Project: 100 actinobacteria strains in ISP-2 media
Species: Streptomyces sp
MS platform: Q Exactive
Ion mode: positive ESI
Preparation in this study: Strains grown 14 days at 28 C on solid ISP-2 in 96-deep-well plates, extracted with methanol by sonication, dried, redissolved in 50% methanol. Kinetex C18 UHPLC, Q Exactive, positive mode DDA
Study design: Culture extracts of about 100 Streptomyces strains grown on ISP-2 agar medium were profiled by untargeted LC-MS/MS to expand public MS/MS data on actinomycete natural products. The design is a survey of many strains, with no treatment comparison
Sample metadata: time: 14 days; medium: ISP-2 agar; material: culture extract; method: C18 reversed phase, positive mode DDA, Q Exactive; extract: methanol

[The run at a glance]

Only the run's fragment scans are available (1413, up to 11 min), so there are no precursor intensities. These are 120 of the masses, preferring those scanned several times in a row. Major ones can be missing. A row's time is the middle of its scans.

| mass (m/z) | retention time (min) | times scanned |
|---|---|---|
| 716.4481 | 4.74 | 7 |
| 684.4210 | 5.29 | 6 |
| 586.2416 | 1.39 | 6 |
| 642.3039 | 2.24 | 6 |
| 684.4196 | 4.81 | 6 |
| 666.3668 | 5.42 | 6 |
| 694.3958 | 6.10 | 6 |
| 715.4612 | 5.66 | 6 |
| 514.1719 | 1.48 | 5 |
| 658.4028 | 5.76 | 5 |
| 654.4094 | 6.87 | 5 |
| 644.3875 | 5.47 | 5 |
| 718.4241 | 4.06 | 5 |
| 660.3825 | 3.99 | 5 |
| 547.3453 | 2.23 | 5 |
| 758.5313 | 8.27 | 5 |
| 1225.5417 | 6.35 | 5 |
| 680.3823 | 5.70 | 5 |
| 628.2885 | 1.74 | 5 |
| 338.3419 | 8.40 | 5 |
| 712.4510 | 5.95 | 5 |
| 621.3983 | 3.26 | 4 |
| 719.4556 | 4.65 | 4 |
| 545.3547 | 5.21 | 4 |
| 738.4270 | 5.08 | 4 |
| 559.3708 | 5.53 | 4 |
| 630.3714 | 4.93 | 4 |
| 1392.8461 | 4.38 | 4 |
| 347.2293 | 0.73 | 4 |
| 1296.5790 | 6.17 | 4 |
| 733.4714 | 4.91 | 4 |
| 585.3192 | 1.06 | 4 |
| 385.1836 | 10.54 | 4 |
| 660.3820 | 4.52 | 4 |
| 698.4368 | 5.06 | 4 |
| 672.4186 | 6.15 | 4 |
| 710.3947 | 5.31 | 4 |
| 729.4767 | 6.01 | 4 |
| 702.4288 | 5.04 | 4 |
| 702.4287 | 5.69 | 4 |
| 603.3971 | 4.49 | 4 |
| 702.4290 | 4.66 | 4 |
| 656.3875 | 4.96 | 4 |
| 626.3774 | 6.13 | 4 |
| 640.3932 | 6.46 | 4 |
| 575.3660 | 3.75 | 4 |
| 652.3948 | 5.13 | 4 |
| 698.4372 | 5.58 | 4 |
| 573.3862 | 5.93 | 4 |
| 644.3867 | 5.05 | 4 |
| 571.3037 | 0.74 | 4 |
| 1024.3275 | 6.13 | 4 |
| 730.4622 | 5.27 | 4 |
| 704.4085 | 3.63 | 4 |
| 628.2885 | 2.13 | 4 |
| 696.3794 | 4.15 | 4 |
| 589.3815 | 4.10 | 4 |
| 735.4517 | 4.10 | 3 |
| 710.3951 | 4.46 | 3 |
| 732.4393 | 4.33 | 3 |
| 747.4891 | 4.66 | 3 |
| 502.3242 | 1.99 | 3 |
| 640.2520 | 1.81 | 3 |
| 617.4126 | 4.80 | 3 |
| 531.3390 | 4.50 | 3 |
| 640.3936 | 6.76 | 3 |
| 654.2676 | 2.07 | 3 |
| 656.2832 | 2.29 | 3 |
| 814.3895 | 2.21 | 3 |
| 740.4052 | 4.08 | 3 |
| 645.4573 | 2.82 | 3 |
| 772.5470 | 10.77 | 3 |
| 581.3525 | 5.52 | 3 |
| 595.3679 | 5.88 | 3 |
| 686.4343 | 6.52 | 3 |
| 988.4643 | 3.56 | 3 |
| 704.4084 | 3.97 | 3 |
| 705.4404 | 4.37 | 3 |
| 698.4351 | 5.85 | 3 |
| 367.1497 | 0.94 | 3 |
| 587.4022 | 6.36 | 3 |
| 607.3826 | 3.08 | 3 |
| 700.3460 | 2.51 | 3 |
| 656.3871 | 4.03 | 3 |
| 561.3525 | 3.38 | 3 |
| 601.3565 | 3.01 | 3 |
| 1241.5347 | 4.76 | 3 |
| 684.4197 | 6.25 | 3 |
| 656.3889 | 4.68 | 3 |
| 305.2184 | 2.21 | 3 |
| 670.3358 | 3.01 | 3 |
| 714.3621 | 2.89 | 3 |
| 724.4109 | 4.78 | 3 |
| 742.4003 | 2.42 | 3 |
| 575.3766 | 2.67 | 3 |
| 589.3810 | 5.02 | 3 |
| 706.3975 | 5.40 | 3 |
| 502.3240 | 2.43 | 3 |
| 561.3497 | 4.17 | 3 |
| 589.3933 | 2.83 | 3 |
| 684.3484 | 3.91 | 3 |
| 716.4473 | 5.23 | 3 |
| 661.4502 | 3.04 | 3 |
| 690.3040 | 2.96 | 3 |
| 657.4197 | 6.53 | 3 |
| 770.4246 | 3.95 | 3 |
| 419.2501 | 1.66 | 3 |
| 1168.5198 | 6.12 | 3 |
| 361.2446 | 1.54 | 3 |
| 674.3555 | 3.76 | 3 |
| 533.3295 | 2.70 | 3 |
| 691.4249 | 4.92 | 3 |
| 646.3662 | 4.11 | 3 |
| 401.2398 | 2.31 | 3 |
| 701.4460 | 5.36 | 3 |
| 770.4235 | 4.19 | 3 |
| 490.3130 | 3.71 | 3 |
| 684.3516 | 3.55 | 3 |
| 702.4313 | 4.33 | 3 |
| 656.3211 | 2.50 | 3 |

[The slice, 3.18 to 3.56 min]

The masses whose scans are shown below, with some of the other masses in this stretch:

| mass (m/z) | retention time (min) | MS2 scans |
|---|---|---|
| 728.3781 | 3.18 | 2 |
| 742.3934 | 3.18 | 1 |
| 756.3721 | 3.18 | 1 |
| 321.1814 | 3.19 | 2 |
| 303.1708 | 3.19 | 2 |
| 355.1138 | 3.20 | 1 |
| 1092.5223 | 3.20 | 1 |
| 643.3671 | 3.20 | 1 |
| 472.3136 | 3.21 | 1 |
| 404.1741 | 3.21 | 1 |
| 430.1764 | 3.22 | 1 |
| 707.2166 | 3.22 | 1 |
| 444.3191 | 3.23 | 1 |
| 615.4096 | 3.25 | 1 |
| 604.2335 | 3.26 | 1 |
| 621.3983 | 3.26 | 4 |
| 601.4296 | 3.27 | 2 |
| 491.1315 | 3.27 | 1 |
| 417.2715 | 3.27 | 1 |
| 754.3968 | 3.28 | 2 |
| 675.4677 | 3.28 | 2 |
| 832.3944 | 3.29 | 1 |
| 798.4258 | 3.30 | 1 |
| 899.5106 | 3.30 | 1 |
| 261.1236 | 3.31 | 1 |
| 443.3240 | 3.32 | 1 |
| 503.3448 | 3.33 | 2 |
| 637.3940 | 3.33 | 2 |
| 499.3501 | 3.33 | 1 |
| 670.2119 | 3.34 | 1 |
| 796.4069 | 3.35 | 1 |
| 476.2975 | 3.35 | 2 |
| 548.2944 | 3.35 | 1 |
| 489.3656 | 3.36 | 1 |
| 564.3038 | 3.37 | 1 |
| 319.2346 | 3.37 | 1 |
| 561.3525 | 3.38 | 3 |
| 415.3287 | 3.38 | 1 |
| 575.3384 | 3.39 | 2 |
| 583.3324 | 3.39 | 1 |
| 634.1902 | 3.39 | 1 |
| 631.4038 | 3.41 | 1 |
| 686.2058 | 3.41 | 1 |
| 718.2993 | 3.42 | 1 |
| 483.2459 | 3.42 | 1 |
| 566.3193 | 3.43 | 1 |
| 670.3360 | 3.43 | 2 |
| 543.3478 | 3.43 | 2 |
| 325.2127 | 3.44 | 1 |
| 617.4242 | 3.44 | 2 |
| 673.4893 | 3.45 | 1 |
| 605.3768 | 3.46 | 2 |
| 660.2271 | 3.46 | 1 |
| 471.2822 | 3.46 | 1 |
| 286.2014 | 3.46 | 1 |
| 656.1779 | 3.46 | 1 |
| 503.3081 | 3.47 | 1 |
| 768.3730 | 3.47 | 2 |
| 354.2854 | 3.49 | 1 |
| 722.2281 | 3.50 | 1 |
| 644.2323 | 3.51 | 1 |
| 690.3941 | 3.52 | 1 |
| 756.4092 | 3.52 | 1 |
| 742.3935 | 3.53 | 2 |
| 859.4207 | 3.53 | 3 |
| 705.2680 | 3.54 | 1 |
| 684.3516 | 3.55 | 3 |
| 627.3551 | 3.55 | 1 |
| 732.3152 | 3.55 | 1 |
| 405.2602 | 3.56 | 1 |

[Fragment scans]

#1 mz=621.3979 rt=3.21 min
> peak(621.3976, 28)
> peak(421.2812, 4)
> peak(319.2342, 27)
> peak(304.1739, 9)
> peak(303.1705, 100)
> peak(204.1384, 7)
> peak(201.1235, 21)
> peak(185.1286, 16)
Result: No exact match. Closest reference: legonoxamine A, NCCCCCN(O)C(=O)CCC(=O)NCCCCCN(O)C(=O)CCC(=O)NCCCCCN(O)C(=O)Cc1ccccc1 ([M+H]+ 637.3919), shifted by -15.9949 (-O). Formula C31H52N6O7, [M+H]+. Treat the relationship as a lead only.

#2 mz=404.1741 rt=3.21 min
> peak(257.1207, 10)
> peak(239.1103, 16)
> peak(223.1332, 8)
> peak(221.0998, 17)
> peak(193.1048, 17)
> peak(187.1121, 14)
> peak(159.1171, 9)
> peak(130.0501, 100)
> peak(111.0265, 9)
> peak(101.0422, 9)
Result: Low-mass fragments fit 159.1171 C12H15+, 130.0501 C5H8NO3+. Candidate ion formulas, none certain: C18H30NO7S+, score 0.45.

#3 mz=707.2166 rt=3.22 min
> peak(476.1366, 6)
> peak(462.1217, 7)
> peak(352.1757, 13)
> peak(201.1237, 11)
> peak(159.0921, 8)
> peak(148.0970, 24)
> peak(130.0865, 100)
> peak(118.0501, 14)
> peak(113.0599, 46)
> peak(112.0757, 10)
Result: Low-mass fragments fit 148.0970 C6H14NO3+, 130.0865 C6H12NO2+, 118.0501 C4H8NO3+, 113.0599 C6H9O2+, 112.0757 C6H10NO+.

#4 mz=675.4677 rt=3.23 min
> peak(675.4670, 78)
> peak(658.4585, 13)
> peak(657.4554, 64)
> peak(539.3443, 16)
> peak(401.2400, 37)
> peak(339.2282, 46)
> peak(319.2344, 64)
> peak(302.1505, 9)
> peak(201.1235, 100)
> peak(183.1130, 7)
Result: Losses from the precursor: H2O to 657.4554. Candidate ion formulas, none certain: C37H63N4O7+, score 0.17.

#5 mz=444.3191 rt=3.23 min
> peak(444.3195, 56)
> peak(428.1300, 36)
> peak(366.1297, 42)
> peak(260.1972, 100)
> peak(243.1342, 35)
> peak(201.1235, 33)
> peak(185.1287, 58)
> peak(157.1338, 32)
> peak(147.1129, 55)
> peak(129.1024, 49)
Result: Low-mass fragments fit 157.1338 C8H17N2O+, 147.1129 C6H15N2O2+, 129.1024 C6H13N2O+.

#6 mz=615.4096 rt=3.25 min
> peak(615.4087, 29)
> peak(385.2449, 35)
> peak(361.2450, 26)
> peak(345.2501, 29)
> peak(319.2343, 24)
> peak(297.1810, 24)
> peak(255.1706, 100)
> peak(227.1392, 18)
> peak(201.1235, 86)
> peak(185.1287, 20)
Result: Ion formula probably C29H55N6O8+. (p = 0.83)

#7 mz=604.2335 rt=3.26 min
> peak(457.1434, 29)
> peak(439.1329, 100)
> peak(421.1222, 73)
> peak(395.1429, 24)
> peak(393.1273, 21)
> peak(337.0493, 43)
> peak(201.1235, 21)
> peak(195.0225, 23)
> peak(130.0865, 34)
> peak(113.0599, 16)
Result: Low-mass fragments fit 130.0865 C6H12NO2+, 113.0599 C6H9O2+.

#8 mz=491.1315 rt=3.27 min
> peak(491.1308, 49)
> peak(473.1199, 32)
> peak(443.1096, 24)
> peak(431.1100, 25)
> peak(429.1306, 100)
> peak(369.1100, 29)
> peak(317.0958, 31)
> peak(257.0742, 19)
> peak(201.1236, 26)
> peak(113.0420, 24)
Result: Losses from the precursor: H2O to 473.1199, C2H4O2 to 431.1100. Candidate ion formulas, none certain: C23H27N2O6S2+, score 0.13.

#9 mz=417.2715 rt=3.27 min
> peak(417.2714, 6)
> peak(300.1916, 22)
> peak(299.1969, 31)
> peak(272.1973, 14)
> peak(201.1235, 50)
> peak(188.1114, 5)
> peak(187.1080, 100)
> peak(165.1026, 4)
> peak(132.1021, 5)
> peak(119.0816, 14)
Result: Low-mass fragments fit 119.0816 C4H11N2O2+. Candidate ion formulas, none certain: C19H37N4O6+, score 0.12.

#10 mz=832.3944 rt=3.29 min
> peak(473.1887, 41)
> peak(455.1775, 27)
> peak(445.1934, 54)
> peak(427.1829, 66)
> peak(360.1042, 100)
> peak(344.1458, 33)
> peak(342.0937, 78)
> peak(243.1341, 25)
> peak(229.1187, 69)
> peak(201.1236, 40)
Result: Unassigned.

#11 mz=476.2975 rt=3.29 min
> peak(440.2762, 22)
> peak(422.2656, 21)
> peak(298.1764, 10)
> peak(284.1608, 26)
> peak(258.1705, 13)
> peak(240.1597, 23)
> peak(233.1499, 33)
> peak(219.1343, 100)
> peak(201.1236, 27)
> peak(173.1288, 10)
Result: C22H42N3O8+; most likely C22H41N3O8 as [M+H]+. No structure assigned. (p = 0.97)

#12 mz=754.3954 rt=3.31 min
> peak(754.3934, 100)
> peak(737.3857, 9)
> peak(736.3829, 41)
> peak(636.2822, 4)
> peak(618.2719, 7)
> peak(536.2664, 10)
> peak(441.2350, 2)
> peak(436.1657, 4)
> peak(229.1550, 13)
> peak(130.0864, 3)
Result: Losses from the precursor: H2O to 736.3829. Low-mass fragments fit 130.0864 C6H12NO2+.

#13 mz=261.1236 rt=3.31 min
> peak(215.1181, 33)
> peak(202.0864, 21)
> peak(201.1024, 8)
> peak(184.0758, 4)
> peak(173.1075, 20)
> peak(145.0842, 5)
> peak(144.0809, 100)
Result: C14H17N2O3+; most likely C14H16N2O3 as [M+H]+. No structure assigned. (p = 0.99) Class: Carboxylic acids and derivatives.

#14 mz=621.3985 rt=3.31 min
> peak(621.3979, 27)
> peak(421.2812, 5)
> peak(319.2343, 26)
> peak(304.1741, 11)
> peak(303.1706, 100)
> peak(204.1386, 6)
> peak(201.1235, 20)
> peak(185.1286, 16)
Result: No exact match. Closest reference: legonoxamine A, NCCCCCN(O)C(=O)CCC(=O)NCCCCCN(O)C(=O)CCC(=O)NCCCCCN(O)C(=O)Cc1ccccc1 ([M+H]+ 637.3919), shifted by -15.9949 (-O). Likely C31H52N6O7, observed as [M+H]+. Treat the relationship as a lead only.

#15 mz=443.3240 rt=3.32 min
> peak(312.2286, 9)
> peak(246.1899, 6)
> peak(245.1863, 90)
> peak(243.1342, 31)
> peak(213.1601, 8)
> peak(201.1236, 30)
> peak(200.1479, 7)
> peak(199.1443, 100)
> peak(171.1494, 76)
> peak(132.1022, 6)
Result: C22H43N4O5+; most likely C22H42N4O5 as [M+H]+. No structure assigned. (p = 0.95)

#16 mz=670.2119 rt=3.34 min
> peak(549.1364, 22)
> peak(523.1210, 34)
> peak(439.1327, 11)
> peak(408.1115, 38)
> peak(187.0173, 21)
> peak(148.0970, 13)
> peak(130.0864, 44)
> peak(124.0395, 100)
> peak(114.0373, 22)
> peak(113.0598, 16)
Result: Ion formula probably C33H36NO14+. (p = 0.64)

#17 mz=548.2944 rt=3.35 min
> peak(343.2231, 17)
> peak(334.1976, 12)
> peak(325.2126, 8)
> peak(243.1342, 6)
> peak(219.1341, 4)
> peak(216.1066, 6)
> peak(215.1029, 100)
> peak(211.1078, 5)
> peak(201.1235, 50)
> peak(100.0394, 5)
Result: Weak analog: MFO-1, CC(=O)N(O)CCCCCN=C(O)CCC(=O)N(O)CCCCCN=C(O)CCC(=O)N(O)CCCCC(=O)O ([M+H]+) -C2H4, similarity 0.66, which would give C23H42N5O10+.

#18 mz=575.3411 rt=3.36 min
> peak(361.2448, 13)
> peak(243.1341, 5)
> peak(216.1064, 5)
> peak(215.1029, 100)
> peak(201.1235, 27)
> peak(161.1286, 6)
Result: C25H47N6O9+; most likely C25H46N6O9 as [M+H]+. No structure assigned. (p = 0.99)

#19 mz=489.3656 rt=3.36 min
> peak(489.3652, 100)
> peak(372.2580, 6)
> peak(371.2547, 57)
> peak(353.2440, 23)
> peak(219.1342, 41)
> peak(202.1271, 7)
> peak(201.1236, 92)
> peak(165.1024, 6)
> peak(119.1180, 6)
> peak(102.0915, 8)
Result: Low-mass fragments fit 165.1024 C9H13N2O+, 119.1180 C5H15N2O+, 102.0915 C5H12NO+.

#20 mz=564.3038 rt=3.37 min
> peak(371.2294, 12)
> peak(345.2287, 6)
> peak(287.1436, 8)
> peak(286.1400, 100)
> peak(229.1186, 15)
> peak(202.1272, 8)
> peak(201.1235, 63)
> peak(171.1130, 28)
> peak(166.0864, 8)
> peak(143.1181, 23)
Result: C27H42N5O8+; most likely C27H41N5O8 as [M+H]+. No structure assigned. (p = 0.97) Class: Polypeptides.

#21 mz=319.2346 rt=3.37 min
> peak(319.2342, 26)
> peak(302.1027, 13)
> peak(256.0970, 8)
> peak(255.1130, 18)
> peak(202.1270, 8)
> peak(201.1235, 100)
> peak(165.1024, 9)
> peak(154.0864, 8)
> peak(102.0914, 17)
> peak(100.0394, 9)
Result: The ion is C14H31N4O4+. May be an in-source fragment. (p = 0.93)

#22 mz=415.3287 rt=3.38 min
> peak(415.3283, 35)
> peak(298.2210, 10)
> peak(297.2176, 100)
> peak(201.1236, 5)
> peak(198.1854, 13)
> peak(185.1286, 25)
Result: Candidate ion formulas, none certain: C21H43N4O4+, score 0.35.

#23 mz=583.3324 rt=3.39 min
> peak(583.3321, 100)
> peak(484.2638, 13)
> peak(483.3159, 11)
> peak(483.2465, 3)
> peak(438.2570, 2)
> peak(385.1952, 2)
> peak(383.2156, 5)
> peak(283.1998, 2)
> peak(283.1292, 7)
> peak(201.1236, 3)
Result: Candidate ion formulas, none certain: C28H47N4O9+, score 0.11.

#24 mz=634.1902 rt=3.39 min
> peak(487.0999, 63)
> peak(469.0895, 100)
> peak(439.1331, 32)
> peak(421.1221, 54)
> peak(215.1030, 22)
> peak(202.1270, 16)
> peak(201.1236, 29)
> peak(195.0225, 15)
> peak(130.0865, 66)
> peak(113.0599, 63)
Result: Low-mass fragments fit 130.0865 C6H12NO2+, 113.0599 C6H9O2+.

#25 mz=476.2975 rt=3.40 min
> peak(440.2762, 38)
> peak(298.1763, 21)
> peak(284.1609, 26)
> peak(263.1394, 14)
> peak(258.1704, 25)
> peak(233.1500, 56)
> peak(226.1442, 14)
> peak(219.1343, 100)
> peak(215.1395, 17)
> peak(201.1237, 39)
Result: C22H42N3O8+; most likely C22H41N3O8 as [M+H]+. No structure assigned. (p = 0.98)

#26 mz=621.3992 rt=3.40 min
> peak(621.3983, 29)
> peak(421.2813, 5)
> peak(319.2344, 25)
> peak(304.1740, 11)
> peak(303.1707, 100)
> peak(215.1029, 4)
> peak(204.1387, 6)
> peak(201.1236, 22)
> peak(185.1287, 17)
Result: C31H53N6O7+; most likely C31H52N6O7 as [M+H]+. No structure assigned. (p = 0.90) Class: Benzene and substituted derivatives.

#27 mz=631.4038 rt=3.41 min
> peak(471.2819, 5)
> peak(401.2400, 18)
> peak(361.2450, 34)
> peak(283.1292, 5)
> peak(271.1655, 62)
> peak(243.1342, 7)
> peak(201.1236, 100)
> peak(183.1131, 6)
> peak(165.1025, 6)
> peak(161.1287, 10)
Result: Tentatively CCCC(=O)NCCCCCN(O)C(=O)CCC(=O)NCCCCCN(O)C(=O)CCC(=O)NCCCCCN(O)C(C)=O or a related isomer (C29H54N6O9, [M+H]+). (p = 0.51).
Candidates for C29H54N6O9 [M+H]+, with the chance of each: CCCC(=O)NCCCCCN(O)C(=O)CCC(=O)NCCCCCN(O)C(=O)CCC(=O)NCCCCCN(O)C(C)=O, p=36%; CC(=O)N(O)CCCCCNC(=O)CCC(=O)N(O)CCCCCNC(=O)CCC(=O)N(O)CCCCCNC(=O)C(C)C, p=6%; not listed, p=58%

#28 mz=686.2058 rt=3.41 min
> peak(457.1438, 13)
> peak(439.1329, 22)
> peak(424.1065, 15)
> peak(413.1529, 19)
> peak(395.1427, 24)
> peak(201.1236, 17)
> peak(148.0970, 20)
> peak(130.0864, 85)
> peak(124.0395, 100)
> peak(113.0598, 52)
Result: Low-mass fragments fit 148.0970 C6H14NO3+, 130.0864 C6H12NO2+, 124.0395 C6H6NO2+, 113.0598 C6H9O2+.

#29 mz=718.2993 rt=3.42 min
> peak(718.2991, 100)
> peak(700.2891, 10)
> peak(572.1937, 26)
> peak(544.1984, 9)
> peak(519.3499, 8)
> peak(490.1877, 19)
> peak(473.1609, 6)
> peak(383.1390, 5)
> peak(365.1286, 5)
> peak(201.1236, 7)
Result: Losses from the precursor: H2O to 700.2891.

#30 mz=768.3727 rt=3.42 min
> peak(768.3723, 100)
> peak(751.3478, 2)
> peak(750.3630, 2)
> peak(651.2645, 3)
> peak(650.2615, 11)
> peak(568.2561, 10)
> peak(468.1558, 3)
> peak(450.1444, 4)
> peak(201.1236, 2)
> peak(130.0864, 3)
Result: Losses from the precursor: NH3 to 751.3478, H2O to 750.3630. Ion formula probably C44H51N5NaO6+. (p = 0.68)

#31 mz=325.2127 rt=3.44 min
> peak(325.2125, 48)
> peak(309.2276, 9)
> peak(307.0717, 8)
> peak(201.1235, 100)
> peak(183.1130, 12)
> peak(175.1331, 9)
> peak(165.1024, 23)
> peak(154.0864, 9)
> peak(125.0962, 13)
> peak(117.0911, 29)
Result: Ion formula probably C17H29N2O4+. This ion alone may not settle the call. (p = 0.60)

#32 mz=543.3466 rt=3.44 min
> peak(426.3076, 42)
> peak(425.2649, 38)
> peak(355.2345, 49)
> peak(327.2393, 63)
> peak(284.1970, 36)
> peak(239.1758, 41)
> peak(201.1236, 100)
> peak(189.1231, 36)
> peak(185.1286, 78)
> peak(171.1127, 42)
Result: Candidate ion formulas, none certain: C28H51N2O6S+, score 0.29.

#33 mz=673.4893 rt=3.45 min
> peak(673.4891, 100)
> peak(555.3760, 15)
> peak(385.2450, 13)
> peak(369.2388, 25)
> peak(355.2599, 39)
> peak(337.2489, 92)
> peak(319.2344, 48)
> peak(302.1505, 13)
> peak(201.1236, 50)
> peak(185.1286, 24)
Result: Possibly a dimer of the ion at 337.2489. Candidate ion formulas, none certain: C38H65N4O6+, score 0.13.

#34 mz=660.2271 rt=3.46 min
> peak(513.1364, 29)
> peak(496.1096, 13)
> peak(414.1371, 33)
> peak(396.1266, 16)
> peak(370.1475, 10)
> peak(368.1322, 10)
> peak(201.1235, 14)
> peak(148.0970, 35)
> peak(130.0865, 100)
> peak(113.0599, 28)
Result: Ion formula probably C32H38NO14+. (p = 0.84) Class: Anthracyclines.

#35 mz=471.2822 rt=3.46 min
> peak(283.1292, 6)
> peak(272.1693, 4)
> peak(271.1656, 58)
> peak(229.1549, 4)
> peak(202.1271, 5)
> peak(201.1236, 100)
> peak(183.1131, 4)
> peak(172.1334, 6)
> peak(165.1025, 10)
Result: Ion formula probably C22H39N4O7+. (p = 0.67)

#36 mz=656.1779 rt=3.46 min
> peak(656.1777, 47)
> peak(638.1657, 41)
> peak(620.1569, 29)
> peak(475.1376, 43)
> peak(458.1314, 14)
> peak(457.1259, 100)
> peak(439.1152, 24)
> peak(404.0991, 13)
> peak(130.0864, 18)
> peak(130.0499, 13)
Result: Losses from the precursor: H2O to 638.1657, 2 H2O to 620.1569. Ion formula probably C31H29F3N5O6S+. (p = 0.58)

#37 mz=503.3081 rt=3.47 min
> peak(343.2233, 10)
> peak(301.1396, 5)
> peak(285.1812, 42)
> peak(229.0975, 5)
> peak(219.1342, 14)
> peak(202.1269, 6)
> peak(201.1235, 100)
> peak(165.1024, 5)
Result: Tentatively tenacibactin C, CC(C)CC(=O)N(O)CCCCCNC(=O)CCC(=O)N(O)CCCCCNC(=O)CCC(=O)O or a related isomer (C23H42N4O8, [M+H]+). (p = 0.60) Class: Fatty Acyls.

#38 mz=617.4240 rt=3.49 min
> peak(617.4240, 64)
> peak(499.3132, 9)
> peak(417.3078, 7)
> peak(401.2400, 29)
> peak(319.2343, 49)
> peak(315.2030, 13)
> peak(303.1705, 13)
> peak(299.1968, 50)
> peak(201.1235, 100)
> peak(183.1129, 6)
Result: Tentatively CCCCCC(=O)N(O)CCCCCNC(=O)CCC(=O)N(O)CCCCCNC(=O)CCC(=O)N(O)CCCCCN or a related isomer (C29H56N6O8, [M+H]+). (p = 0.52). Class: Fatty Acyls.
Candidates for C29H56N6O8 [M+H]+, with the chance of each: CCCCCC(=O)N(O)CCCCCNC(=O)CCC(=O)N(O)CCCCCNC(=O)CCC(=O)N(O)CCCCCN, p=18%; not listed, p=82%

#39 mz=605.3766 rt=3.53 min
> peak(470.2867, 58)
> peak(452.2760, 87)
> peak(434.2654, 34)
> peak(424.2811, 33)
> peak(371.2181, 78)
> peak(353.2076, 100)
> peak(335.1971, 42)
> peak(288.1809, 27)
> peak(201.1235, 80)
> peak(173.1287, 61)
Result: Not annotated.

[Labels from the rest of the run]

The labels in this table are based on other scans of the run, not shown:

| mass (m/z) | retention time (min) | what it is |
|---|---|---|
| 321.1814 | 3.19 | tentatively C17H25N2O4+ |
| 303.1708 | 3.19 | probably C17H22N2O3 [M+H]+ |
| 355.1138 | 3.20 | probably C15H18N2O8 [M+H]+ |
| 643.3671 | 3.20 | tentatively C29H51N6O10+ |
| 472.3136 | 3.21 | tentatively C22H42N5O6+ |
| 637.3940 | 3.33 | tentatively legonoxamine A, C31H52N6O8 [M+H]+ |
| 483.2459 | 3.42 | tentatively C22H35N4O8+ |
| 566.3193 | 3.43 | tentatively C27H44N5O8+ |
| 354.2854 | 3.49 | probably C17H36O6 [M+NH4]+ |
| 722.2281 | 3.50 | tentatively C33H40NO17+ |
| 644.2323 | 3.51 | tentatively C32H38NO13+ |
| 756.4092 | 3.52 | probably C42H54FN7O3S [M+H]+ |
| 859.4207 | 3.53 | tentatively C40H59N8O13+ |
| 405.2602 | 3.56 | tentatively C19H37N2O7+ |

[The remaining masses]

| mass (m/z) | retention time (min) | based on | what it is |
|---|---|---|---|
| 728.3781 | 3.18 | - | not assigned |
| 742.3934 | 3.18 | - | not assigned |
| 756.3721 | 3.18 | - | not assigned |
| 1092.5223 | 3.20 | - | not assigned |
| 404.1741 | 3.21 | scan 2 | not assigned |
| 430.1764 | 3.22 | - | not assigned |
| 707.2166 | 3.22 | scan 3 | not assigned |
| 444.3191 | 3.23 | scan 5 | not assigned |
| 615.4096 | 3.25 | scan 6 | tentatively C29H55N6O8+ |
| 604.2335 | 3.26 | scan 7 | not assigned |
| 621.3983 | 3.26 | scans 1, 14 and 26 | probably C31H52N6O7 [M+H]+ |
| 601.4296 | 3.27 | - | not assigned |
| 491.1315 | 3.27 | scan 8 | not assigned |
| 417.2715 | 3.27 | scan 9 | not assigned |
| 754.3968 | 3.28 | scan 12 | not assigned |
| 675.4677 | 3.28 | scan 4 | not assigned |
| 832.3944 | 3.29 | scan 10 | not assigned |
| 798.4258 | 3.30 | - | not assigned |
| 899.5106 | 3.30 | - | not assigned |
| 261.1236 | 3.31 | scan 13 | probably C14H16N2O3 [M+H]+ |
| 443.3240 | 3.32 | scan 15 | probably C22H42N4O5 [M+H]+ |
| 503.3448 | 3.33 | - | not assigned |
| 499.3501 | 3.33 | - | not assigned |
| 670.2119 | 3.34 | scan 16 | tentatively C33H36NO14+ |
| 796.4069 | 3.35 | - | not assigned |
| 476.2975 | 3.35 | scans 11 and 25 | probably C22H41N3O8 [M+H]+ |
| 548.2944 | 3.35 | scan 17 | not assigned |
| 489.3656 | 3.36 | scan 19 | not assigned |
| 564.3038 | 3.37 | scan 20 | probably C27H41N5O8 [M+H]+ |
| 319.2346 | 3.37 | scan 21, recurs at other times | C14H31N4O4+ (perhaps background, or a peak's tail) |
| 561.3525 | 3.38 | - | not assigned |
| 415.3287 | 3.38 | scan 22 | not assigned |
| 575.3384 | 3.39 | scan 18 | probably C25H46N6O9 [M+H]+ |
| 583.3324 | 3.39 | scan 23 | not assigned |
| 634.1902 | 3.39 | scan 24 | not assigned |
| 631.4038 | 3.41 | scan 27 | tentatively CCCC(=O)NCCCCCN(O)C(=O)CCC(=O)NCCCCCN(O)C(=O)CCC(=O)NCCCCCN(O)C(C)=O or an isomer, C29H54N6O9 [M+H]+ |
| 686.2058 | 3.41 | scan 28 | not assigned |
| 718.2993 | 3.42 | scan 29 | not assigned |
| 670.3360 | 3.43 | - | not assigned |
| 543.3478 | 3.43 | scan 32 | not assigned |
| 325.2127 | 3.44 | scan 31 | tentatively C17H29N2O4+ |
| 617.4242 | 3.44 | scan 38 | tentatively CCCCCC(=O)N(O)CCCCCNC(=O)CCC(=O)N(O)CCCCCNC(=O)CCC(=O)N(O)CCCCCN or an isomer, C29H56N6O8 [M+H]+ |
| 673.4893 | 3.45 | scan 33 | not assigned |
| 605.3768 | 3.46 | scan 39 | not assigned |
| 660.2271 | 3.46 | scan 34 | tentatively C32H38NO14+ |
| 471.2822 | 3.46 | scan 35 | tentatively C22H39N4O7+ |
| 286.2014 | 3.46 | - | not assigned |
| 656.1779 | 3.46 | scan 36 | tentatively C31H29F3N5O6S+ |
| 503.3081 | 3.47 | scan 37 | tentatively tenacibactin C or an isomer, C23H42N4O8 [M+H]+ |
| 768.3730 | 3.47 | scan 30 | tentatively C44H51N5NaO6+ |
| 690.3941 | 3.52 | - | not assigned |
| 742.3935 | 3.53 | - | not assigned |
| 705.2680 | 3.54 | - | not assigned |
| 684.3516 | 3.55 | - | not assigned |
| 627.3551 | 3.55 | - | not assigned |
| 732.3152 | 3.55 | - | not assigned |